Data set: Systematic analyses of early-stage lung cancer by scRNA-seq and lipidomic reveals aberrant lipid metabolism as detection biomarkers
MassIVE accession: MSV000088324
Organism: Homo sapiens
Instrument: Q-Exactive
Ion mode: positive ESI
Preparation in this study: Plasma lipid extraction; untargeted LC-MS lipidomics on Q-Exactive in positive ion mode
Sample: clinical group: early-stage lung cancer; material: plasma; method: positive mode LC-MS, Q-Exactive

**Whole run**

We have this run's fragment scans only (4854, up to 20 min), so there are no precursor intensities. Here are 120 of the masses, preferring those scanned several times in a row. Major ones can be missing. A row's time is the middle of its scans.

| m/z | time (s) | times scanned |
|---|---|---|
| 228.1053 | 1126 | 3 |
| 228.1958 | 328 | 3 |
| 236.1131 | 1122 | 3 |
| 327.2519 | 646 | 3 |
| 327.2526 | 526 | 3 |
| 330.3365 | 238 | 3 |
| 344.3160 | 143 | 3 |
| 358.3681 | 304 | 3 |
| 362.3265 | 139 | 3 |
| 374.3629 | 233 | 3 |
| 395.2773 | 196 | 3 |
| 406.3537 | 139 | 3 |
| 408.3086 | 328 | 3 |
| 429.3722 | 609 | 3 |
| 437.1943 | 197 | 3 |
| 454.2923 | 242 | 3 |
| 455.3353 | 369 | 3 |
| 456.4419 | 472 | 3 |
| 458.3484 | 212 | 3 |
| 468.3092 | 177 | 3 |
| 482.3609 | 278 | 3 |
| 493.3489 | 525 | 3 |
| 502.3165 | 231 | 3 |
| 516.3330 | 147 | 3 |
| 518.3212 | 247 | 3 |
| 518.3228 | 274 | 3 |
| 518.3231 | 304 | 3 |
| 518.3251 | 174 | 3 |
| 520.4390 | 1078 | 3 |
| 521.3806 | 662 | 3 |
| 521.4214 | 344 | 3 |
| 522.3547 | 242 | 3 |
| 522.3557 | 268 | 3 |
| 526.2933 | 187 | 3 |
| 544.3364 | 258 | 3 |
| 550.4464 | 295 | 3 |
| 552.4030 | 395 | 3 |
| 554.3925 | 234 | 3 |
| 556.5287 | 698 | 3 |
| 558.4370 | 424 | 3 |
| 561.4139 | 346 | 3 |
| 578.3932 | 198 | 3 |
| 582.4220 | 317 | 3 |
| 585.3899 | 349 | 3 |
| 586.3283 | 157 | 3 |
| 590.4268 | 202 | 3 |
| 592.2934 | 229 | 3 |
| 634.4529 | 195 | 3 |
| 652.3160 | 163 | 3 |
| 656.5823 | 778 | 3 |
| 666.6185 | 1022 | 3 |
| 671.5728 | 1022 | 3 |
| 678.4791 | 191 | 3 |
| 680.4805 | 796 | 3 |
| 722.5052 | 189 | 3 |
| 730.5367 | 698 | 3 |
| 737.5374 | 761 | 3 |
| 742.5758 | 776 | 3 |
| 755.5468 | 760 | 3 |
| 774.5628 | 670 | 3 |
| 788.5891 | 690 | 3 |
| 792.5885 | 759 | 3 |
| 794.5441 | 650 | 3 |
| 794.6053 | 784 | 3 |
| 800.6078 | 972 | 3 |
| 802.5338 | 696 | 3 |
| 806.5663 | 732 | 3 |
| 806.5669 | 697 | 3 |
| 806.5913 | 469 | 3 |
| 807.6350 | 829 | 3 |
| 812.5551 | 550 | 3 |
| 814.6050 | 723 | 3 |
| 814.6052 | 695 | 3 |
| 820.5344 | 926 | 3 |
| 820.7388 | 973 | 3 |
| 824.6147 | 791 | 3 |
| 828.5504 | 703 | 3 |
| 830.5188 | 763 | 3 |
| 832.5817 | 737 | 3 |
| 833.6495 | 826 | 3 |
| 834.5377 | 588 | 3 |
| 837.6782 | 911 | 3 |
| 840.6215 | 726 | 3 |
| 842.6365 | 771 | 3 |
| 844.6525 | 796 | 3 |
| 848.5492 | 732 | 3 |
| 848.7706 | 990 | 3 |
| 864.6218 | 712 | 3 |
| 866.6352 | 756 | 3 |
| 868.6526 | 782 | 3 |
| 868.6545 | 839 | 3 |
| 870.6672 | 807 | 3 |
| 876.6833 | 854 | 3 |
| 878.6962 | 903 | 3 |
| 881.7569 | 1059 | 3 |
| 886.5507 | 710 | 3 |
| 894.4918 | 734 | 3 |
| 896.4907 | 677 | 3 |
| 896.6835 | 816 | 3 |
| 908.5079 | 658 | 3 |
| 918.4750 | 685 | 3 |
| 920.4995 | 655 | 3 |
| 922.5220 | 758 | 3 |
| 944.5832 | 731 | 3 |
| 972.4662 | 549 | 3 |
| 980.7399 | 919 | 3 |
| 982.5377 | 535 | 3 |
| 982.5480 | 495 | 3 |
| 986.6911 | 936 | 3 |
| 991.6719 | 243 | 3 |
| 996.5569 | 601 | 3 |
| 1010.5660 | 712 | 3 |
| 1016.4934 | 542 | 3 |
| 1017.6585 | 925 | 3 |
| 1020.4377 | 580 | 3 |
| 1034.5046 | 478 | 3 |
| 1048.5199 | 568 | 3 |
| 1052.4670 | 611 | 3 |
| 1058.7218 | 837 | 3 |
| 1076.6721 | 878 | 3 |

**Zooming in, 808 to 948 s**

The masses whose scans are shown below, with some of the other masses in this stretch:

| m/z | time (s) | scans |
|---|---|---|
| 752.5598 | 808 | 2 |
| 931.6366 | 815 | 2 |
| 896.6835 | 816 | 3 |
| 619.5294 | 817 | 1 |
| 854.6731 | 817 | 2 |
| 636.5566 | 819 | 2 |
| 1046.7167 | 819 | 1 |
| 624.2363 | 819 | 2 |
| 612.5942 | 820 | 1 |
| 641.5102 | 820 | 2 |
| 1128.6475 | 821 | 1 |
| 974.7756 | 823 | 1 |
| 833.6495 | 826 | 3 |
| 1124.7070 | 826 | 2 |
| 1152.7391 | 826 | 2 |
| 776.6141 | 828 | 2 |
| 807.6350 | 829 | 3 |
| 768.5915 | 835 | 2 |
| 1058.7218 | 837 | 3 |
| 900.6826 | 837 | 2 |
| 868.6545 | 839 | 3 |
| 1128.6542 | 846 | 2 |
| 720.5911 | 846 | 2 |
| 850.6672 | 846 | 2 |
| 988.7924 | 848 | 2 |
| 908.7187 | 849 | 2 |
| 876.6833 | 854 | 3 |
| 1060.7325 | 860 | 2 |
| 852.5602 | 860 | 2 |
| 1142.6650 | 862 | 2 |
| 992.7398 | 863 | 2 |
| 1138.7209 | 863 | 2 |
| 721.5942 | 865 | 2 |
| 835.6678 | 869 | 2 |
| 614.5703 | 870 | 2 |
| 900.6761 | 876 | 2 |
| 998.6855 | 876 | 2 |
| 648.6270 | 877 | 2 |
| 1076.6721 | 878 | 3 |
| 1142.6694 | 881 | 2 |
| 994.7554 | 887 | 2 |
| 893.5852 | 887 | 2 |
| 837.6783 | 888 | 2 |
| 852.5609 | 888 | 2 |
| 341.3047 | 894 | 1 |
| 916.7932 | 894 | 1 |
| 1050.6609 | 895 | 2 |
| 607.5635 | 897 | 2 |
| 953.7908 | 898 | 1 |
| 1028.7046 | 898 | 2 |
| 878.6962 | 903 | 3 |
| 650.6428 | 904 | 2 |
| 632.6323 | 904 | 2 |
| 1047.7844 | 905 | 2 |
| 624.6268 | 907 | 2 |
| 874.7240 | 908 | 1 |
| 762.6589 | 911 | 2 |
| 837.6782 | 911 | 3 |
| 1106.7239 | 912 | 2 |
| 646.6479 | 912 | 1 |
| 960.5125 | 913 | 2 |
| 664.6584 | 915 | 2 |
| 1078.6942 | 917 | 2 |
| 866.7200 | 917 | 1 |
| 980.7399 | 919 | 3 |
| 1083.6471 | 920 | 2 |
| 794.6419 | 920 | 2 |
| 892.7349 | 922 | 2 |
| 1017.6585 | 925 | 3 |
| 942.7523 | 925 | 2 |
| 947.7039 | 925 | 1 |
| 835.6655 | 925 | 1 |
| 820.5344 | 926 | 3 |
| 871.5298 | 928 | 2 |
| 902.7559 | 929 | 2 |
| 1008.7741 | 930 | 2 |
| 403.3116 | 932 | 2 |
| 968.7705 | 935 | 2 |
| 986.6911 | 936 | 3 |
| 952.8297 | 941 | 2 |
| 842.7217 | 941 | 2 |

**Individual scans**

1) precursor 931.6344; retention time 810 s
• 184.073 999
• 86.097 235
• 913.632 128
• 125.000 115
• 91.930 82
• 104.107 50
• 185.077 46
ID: Losses from the precursor: H2O to 913.632. By mass alone: 86.097 C5H12N+.

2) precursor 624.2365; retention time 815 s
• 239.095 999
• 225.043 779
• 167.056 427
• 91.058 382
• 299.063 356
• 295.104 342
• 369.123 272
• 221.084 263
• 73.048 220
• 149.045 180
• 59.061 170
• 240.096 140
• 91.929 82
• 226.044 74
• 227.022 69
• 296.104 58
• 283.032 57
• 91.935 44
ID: Reads as siloxane background ion.

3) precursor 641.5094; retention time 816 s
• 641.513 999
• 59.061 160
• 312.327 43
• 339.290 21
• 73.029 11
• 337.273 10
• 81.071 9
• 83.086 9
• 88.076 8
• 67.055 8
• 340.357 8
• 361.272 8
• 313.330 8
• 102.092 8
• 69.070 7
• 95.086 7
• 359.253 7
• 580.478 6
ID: Assigned ions: 83.086 C6H11+, 81.071 C6H9+, 73.029 C3H5O2+. Ion formula probably C39H70NaO5+.

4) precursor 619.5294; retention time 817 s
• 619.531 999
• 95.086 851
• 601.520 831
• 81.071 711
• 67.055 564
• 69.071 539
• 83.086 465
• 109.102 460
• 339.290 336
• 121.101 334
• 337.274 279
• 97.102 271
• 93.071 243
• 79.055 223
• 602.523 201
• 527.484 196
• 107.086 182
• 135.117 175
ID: Losses from the precursor: H2O to 601.520. Assigned ions: 601.520 C39H69O4+, 95.086 C7H11+, 81.071 C6H9+, 67.055 C5H7+. Ion C39H71O5+, likely [M+H]+ of C39H70O5; structure open.

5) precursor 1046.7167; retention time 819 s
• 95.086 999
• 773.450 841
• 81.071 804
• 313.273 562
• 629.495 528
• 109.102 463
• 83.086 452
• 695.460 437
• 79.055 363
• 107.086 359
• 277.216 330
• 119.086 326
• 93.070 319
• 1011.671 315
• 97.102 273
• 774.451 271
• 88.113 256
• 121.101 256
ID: By mass alone: 109.102 C8H13+, 95.086 C7H11+, 83.086 C6H11+, 81.071 C6H9+, 79.055 C6H7+.

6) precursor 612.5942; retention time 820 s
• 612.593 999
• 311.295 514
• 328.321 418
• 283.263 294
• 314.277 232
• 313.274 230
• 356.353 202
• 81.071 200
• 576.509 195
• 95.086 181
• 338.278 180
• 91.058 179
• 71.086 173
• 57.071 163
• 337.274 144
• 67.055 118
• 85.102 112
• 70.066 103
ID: Assigned ions: 328.321 C20H42NO2+, 311.295 C20H39O2+. Ion formula probably C38H78NO4+.

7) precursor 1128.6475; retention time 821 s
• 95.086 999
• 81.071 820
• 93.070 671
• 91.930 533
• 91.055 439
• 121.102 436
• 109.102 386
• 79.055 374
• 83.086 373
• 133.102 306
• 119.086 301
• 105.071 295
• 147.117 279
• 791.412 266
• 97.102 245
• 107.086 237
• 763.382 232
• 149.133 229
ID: By mass alone: 121.102 C9H13+, 95.086 C7H11+, 93.070 C7H9+, 91.055 C7H7+, 81.071 C6H9+.

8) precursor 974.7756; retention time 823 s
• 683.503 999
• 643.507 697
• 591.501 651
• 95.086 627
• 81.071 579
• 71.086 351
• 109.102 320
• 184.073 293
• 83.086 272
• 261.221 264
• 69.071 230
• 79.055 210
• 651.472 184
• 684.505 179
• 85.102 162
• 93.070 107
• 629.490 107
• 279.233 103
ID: By mass alone: 109.102 C8H13+, 95.086 C7H11+, 83.086 C6H11+, 81.071 C6H9+, 71.086 C5H11+.

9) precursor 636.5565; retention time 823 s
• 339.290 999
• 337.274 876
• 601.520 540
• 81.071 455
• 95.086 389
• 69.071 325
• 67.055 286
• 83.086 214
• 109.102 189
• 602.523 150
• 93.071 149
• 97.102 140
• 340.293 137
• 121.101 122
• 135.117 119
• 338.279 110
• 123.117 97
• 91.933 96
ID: Comes out with scan 4, and the two masses fit one molecule, C39H70O5, as [M+H]+ there and [M+NH4]+ here. Peaks explained: 601.520 C39H69O4+, 339.290 C21H39O3+, 337.274 C21H37O3+, 81.071 C6H9+. DG 18:1_18:2, C39H70O5, [M+NH4]+; diacylglycerol by its class-specific fragments. Double-bond positions are not determined.

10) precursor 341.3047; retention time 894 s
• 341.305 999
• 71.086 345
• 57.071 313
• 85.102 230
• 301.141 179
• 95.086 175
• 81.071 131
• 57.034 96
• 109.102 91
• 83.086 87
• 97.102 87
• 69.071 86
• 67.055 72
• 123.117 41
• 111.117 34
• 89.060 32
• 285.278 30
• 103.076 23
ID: Fragments: 95.086 C7H11+, 85.102 C6H13+, 71.086 C5H11+, 57.071 C4H9+. Composition C21H41O3+; not identified further. Likely class: Glycerolipids. Possibly formed in the source.

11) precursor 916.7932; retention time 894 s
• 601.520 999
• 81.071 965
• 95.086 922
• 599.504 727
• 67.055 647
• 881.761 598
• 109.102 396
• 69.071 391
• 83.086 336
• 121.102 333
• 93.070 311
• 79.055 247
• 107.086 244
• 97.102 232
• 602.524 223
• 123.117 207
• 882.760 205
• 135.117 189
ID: Assigned product ions: 881.761 C57H101O6+, 601.520 C39H69O4+, 599.504 C39H67O4+, 95.086 C7H11+, 81.071 C6H9+, 67.055 C5H7+. Composition C57H106NO7+; not identified further. Likely class: Glycerolipids.

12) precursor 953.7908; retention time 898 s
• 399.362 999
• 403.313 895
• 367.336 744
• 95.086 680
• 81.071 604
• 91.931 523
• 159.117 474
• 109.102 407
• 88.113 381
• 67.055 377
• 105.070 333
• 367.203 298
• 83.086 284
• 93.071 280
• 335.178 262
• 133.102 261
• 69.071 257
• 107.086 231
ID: Composition C59H105N2O7+; not identified further. This ion alone may not settle the call.

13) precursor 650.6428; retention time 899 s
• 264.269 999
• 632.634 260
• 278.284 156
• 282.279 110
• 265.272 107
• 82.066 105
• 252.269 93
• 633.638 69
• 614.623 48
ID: Assigned ions: 632.634 C42H82NO2+, 278.284 C19H36N+, 264.269 C18H34N+. The fragments point to ceramide: Cer 18:1;O2/24:0, C42H83NO3, [M+H]+.

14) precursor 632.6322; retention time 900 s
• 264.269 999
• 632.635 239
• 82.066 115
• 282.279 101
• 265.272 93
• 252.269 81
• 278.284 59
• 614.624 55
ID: Appears at about the same time as scan 13, and the two masses fit one molecule, C42H83NO3, as [M+H]+ there and [M+H-H2O]+ here. So this ion is probably C42H82NO2+.

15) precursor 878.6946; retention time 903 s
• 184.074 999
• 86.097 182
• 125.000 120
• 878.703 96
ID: Assigned product ions: 184.074 C5H15NO4P+, 125.000 C2H6O4P+, 86.097 C5H12N+. Level 3: PC O-44:5 | C52H96NO7P | [M+H]+.

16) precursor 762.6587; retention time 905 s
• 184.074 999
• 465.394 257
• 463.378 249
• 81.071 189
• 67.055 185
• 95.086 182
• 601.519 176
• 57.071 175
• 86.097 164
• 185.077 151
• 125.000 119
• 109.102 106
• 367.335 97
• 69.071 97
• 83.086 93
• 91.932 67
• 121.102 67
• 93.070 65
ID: Assigned ions: 465.394 C29H53O4+, 463.378 C29H51O4+, 81.071 C6H9+. Precursor ion composition C47H88NO6+; no structure assigned.

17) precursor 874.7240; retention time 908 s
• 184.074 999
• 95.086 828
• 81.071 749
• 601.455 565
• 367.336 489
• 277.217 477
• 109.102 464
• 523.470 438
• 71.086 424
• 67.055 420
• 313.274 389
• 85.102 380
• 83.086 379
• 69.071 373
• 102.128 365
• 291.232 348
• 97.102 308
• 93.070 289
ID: Assigned ions: 184.074 C5H15NO4P+, 95.086 C7H11+. PC 42:0, C50H100NO8P, [M+H]+; phosphatidylcholine by its class-specific fragments. Only the total of carbons and double bonds is known.

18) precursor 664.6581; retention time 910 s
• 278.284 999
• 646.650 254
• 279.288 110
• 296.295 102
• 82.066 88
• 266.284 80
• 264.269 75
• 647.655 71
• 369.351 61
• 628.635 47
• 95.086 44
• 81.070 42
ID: Assigned ions: 646.650 C43H84NO2+, 296.295 C19H38NO+, 278.284 C19H36N+, 266.284 C18H36N+, 264.269 C18H34N+, 82.066 C5H8N+. Ion C43H86NO3+, likely [M+H]+ of C43H85NO3; structure open. Likely class: Sphingolipids.

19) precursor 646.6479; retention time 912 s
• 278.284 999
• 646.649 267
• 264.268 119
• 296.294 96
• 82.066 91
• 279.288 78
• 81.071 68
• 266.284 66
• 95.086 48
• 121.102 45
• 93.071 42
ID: Appears at about the same time as scan 18, and the two masses fit one molecule, C43H85NO3, as [M+H]+ there and [M+H-H2O]+ here. So this ion is probably C43H84NO2+.

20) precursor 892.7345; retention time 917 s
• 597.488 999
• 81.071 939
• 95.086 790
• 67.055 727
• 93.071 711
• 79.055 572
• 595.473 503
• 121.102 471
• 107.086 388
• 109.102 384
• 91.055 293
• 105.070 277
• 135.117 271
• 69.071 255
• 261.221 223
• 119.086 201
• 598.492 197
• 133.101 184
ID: Peaks explained: 597.488 C39H65O4+, 95.086 C7H11+, 81.071 C6H9+, 67.055 C5H7+. Composition C57H98NO6+; not identified further. Likely class: Glycerolipids.

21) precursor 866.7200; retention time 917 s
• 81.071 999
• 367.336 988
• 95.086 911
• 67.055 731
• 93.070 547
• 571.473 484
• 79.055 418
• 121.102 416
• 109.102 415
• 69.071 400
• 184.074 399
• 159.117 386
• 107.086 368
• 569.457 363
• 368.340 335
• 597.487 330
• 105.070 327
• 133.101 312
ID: Fragments: 367.336 C27H43+, 95.086 C7H11+, 81.071 C6H9+, 67.055 C5H7+. The ion is best explained as C55H96NO6+.

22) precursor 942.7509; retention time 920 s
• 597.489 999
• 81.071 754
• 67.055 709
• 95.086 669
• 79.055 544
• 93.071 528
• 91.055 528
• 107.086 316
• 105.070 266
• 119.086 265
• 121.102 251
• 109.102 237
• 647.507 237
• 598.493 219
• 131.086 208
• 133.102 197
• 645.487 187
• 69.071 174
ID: Fragment formulas: 597.489 C39H65O4+, 81.071 C6H9+, 67.055 C5H7+. triacylglycerol; TG 58:11; C61H96O6; [M+NH4]+. Only the total of carbons and double bonds is known.

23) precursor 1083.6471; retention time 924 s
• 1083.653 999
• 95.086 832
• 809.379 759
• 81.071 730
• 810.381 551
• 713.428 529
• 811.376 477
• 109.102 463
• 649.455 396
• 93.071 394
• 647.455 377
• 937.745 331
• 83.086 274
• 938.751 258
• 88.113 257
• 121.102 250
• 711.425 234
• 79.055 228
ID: By mass alone: 109.102 C8H13+, 95.086 C7H11+, 93.071 C7H9+, 83.086 C6H11+, 81.071 C6H9+.

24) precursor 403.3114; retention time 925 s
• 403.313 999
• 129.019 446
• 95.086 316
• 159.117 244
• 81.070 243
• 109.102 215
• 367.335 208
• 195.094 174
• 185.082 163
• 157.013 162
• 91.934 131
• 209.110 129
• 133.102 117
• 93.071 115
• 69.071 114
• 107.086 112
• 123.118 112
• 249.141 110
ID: Losses from the precursor: HCl to 367.335. By mass alone: 133.102 C10H13+, 109.102 C8H13+, 95.086 C7H11+, 93.071 C7H9+, 81.070 C6H9+.

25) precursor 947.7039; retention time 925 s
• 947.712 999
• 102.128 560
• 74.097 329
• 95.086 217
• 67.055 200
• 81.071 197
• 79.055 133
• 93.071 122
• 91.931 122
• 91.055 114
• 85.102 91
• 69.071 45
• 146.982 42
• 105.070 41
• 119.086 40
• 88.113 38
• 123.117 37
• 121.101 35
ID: Elutes with scan 22, and together they fit one molecule, C61H96O6, as [M+NH4]+ there and [M+Na]+ here. That would make the ion C61H96NaO6+.

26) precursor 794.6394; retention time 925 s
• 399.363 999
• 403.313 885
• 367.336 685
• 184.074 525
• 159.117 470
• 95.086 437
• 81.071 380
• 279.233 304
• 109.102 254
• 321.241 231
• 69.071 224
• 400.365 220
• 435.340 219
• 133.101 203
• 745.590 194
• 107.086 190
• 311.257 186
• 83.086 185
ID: By mass alone: 109.102 C8H13+, 107.086 C8H11+, 95.086 C7H11+, 81.071 C6H9+, 69.071 C5H9+.

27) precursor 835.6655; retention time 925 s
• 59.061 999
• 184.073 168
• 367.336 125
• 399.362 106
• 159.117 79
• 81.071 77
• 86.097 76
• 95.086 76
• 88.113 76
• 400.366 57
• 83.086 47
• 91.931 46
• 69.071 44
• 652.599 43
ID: Probably SM 42:2;O2, C47H93N2O6P, as [M+Na]+. This ion alone may not settle the call.

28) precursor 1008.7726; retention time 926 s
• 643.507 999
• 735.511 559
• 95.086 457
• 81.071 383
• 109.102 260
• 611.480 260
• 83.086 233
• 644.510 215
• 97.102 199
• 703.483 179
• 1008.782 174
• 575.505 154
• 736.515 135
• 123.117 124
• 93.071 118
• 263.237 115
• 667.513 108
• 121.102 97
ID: By mass alone: 109.102 C8H13+, 97.102 C7H13+, 95.086 C7H11+, 83.086 C6H11+, 81.071 C6H9+.

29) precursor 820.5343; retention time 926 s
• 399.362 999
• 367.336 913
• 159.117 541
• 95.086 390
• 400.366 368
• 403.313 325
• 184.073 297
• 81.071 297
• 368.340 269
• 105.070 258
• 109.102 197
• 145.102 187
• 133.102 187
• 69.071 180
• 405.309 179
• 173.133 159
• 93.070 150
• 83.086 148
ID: By mass alone: 145.102 C11H13+, 109.102 C8H13+, 105.070 C8H9+, 95.086 C7H11+, 81.071 C6H9+.

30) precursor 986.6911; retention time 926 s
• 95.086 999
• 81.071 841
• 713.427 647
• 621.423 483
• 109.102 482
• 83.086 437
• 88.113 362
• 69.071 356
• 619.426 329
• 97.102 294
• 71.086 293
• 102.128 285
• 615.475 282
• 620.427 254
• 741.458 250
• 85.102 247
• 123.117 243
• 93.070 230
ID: By mass alone: 109.102 C8H13+, 95.086 C7H11+, 88.113 C5H14N+, 83.086 C6H11+, 81.071 C6H9+.

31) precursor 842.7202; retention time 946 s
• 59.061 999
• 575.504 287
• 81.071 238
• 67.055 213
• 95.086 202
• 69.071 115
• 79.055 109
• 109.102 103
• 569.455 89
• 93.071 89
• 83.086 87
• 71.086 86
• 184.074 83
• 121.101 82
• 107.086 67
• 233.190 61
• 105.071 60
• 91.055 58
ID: Assigned ions: 575.504 C37H67O4+, 95.086 C7H11+, 81.071 C6H9+, 79.055 C6H7+, 69.071 C5H9+, 67.055 C5H7+. Level 3: TG 50:5 | C53H92O6 | [M+NH4]+. Sum composition; the individual chains are not resolved.

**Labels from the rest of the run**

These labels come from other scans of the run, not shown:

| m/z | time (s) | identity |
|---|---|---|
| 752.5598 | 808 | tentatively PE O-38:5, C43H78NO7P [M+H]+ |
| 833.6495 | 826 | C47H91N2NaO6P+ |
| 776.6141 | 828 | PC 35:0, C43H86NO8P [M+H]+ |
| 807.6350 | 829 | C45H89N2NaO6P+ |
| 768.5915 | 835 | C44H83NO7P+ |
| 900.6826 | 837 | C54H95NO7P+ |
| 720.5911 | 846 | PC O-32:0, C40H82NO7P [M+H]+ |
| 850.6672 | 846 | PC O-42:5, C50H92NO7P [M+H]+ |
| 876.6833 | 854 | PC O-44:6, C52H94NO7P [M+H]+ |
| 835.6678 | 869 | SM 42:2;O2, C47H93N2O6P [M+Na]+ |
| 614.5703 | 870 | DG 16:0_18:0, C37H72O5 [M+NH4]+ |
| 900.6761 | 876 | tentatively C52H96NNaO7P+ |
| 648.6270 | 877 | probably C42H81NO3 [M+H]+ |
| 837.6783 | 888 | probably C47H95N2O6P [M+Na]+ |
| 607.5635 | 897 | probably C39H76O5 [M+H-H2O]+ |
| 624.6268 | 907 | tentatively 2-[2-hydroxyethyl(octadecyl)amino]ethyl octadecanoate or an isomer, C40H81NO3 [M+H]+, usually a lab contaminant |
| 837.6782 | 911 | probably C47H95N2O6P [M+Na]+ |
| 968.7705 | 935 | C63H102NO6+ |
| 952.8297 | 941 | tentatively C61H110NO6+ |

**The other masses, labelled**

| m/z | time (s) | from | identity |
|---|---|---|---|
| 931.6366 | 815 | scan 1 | unlabelled |
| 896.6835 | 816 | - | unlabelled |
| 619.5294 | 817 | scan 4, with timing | probably [M+H]+ of the molecule that gives 636.5566 (DG 18:1_18:2) |
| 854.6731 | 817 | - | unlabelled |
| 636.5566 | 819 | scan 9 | DG 18:1_18:2, C39H70O5 [M+NH4]+ |
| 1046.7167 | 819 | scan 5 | unlabelled |
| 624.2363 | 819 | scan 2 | probably a siloxane background ion |
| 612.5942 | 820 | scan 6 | tentatively C38H78NO4+ |
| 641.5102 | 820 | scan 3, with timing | probably [M+Na]+ of the molecule that gives 636.5566 (DG 18:1_18:2) |
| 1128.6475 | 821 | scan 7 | unlabelled |
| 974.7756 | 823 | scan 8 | unlabelled |
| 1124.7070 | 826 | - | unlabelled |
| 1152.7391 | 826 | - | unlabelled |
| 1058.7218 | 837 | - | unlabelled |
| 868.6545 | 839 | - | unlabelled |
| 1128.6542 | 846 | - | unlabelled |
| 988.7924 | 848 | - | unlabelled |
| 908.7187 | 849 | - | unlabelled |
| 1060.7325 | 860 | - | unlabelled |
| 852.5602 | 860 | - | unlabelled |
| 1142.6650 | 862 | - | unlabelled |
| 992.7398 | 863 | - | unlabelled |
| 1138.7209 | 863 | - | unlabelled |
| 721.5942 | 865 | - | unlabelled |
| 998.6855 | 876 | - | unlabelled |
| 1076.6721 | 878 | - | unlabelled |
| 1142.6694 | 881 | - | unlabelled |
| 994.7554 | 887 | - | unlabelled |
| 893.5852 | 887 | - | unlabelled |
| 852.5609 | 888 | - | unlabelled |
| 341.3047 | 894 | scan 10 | C21H41O3+ |
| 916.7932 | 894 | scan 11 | C57H106NO7+ |
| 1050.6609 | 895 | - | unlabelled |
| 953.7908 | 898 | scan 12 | probably C59H105N2O7+ |
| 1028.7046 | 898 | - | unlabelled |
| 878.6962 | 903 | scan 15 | PC O-44:5, C52H96NO7P [M+H]+ |
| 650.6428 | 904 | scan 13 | Cer 18:1;O2/24:0, C42H83NO3 [M+H]+ |
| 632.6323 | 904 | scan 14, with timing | probably [M+H-H2O]+ of the molecule that gives 650.6428 (Cer 18:1;O2/24:0) |
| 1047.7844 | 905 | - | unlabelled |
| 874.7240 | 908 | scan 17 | PC 42:0, C50H100NO8P [M+H]+ |
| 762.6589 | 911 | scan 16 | C47H88NO6+ |
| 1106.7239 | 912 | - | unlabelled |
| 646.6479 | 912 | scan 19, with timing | probably [M+H-H2O]+ of the molecule that gives 664.6584 (C43H85NO3) |
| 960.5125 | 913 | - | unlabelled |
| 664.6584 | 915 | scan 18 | probably C43H85NO3 [M+H]+ |
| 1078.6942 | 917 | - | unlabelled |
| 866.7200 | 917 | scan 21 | C55H96NO6+ |
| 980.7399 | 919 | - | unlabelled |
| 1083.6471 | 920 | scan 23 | unlabelled |
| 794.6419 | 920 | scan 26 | unlabelled |
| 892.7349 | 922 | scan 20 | C57H98NO6+ |
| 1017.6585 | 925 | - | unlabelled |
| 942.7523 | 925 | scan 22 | TG 58:11, C61H96O6 [M+NH4]+ |
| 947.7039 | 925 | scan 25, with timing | probably [M+Na]+ of the molecule that gives 942.7523 (TG 58:11) |
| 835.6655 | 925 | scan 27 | likely SM 42:2;O2, C47H93N2O6P [M+Na]+ |
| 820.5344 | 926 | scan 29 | unlabelled |
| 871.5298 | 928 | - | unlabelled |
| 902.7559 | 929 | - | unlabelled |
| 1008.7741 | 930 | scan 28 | unlabelled |
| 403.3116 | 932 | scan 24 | unlabelled |
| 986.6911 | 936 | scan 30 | unlabelled |
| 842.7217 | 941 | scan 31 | TG 50:5, C53H92O6 [M+NH4]+ |

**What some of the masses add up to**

- At 819 s, 3 masses probably come from one molecule, DG 18:1_18:2 (C39H70O5): 636.5566 [M+NH4]+, 619.5294 [M+H]+ and 641.5102 [M+Na]+.
- At 904 s, 2 masses probably come from one molecule, Cer 18:1;O2/24:0 (C42H83NO3): 650.6428 [M+H]+ and 632.6323 [M+H-H2O]+.
- At 915 s, 2 masses probably come from one molecule, C43H85NO3: 664.6584 [M+H]+ and 646.6479 [M+H-H2O]+.
- At 925 s, 2 masses probably come from one molecule, TG 58:11 (C61H96O6): 942.7523 [M+NH4]+ and 947.7039 [M+Na]+.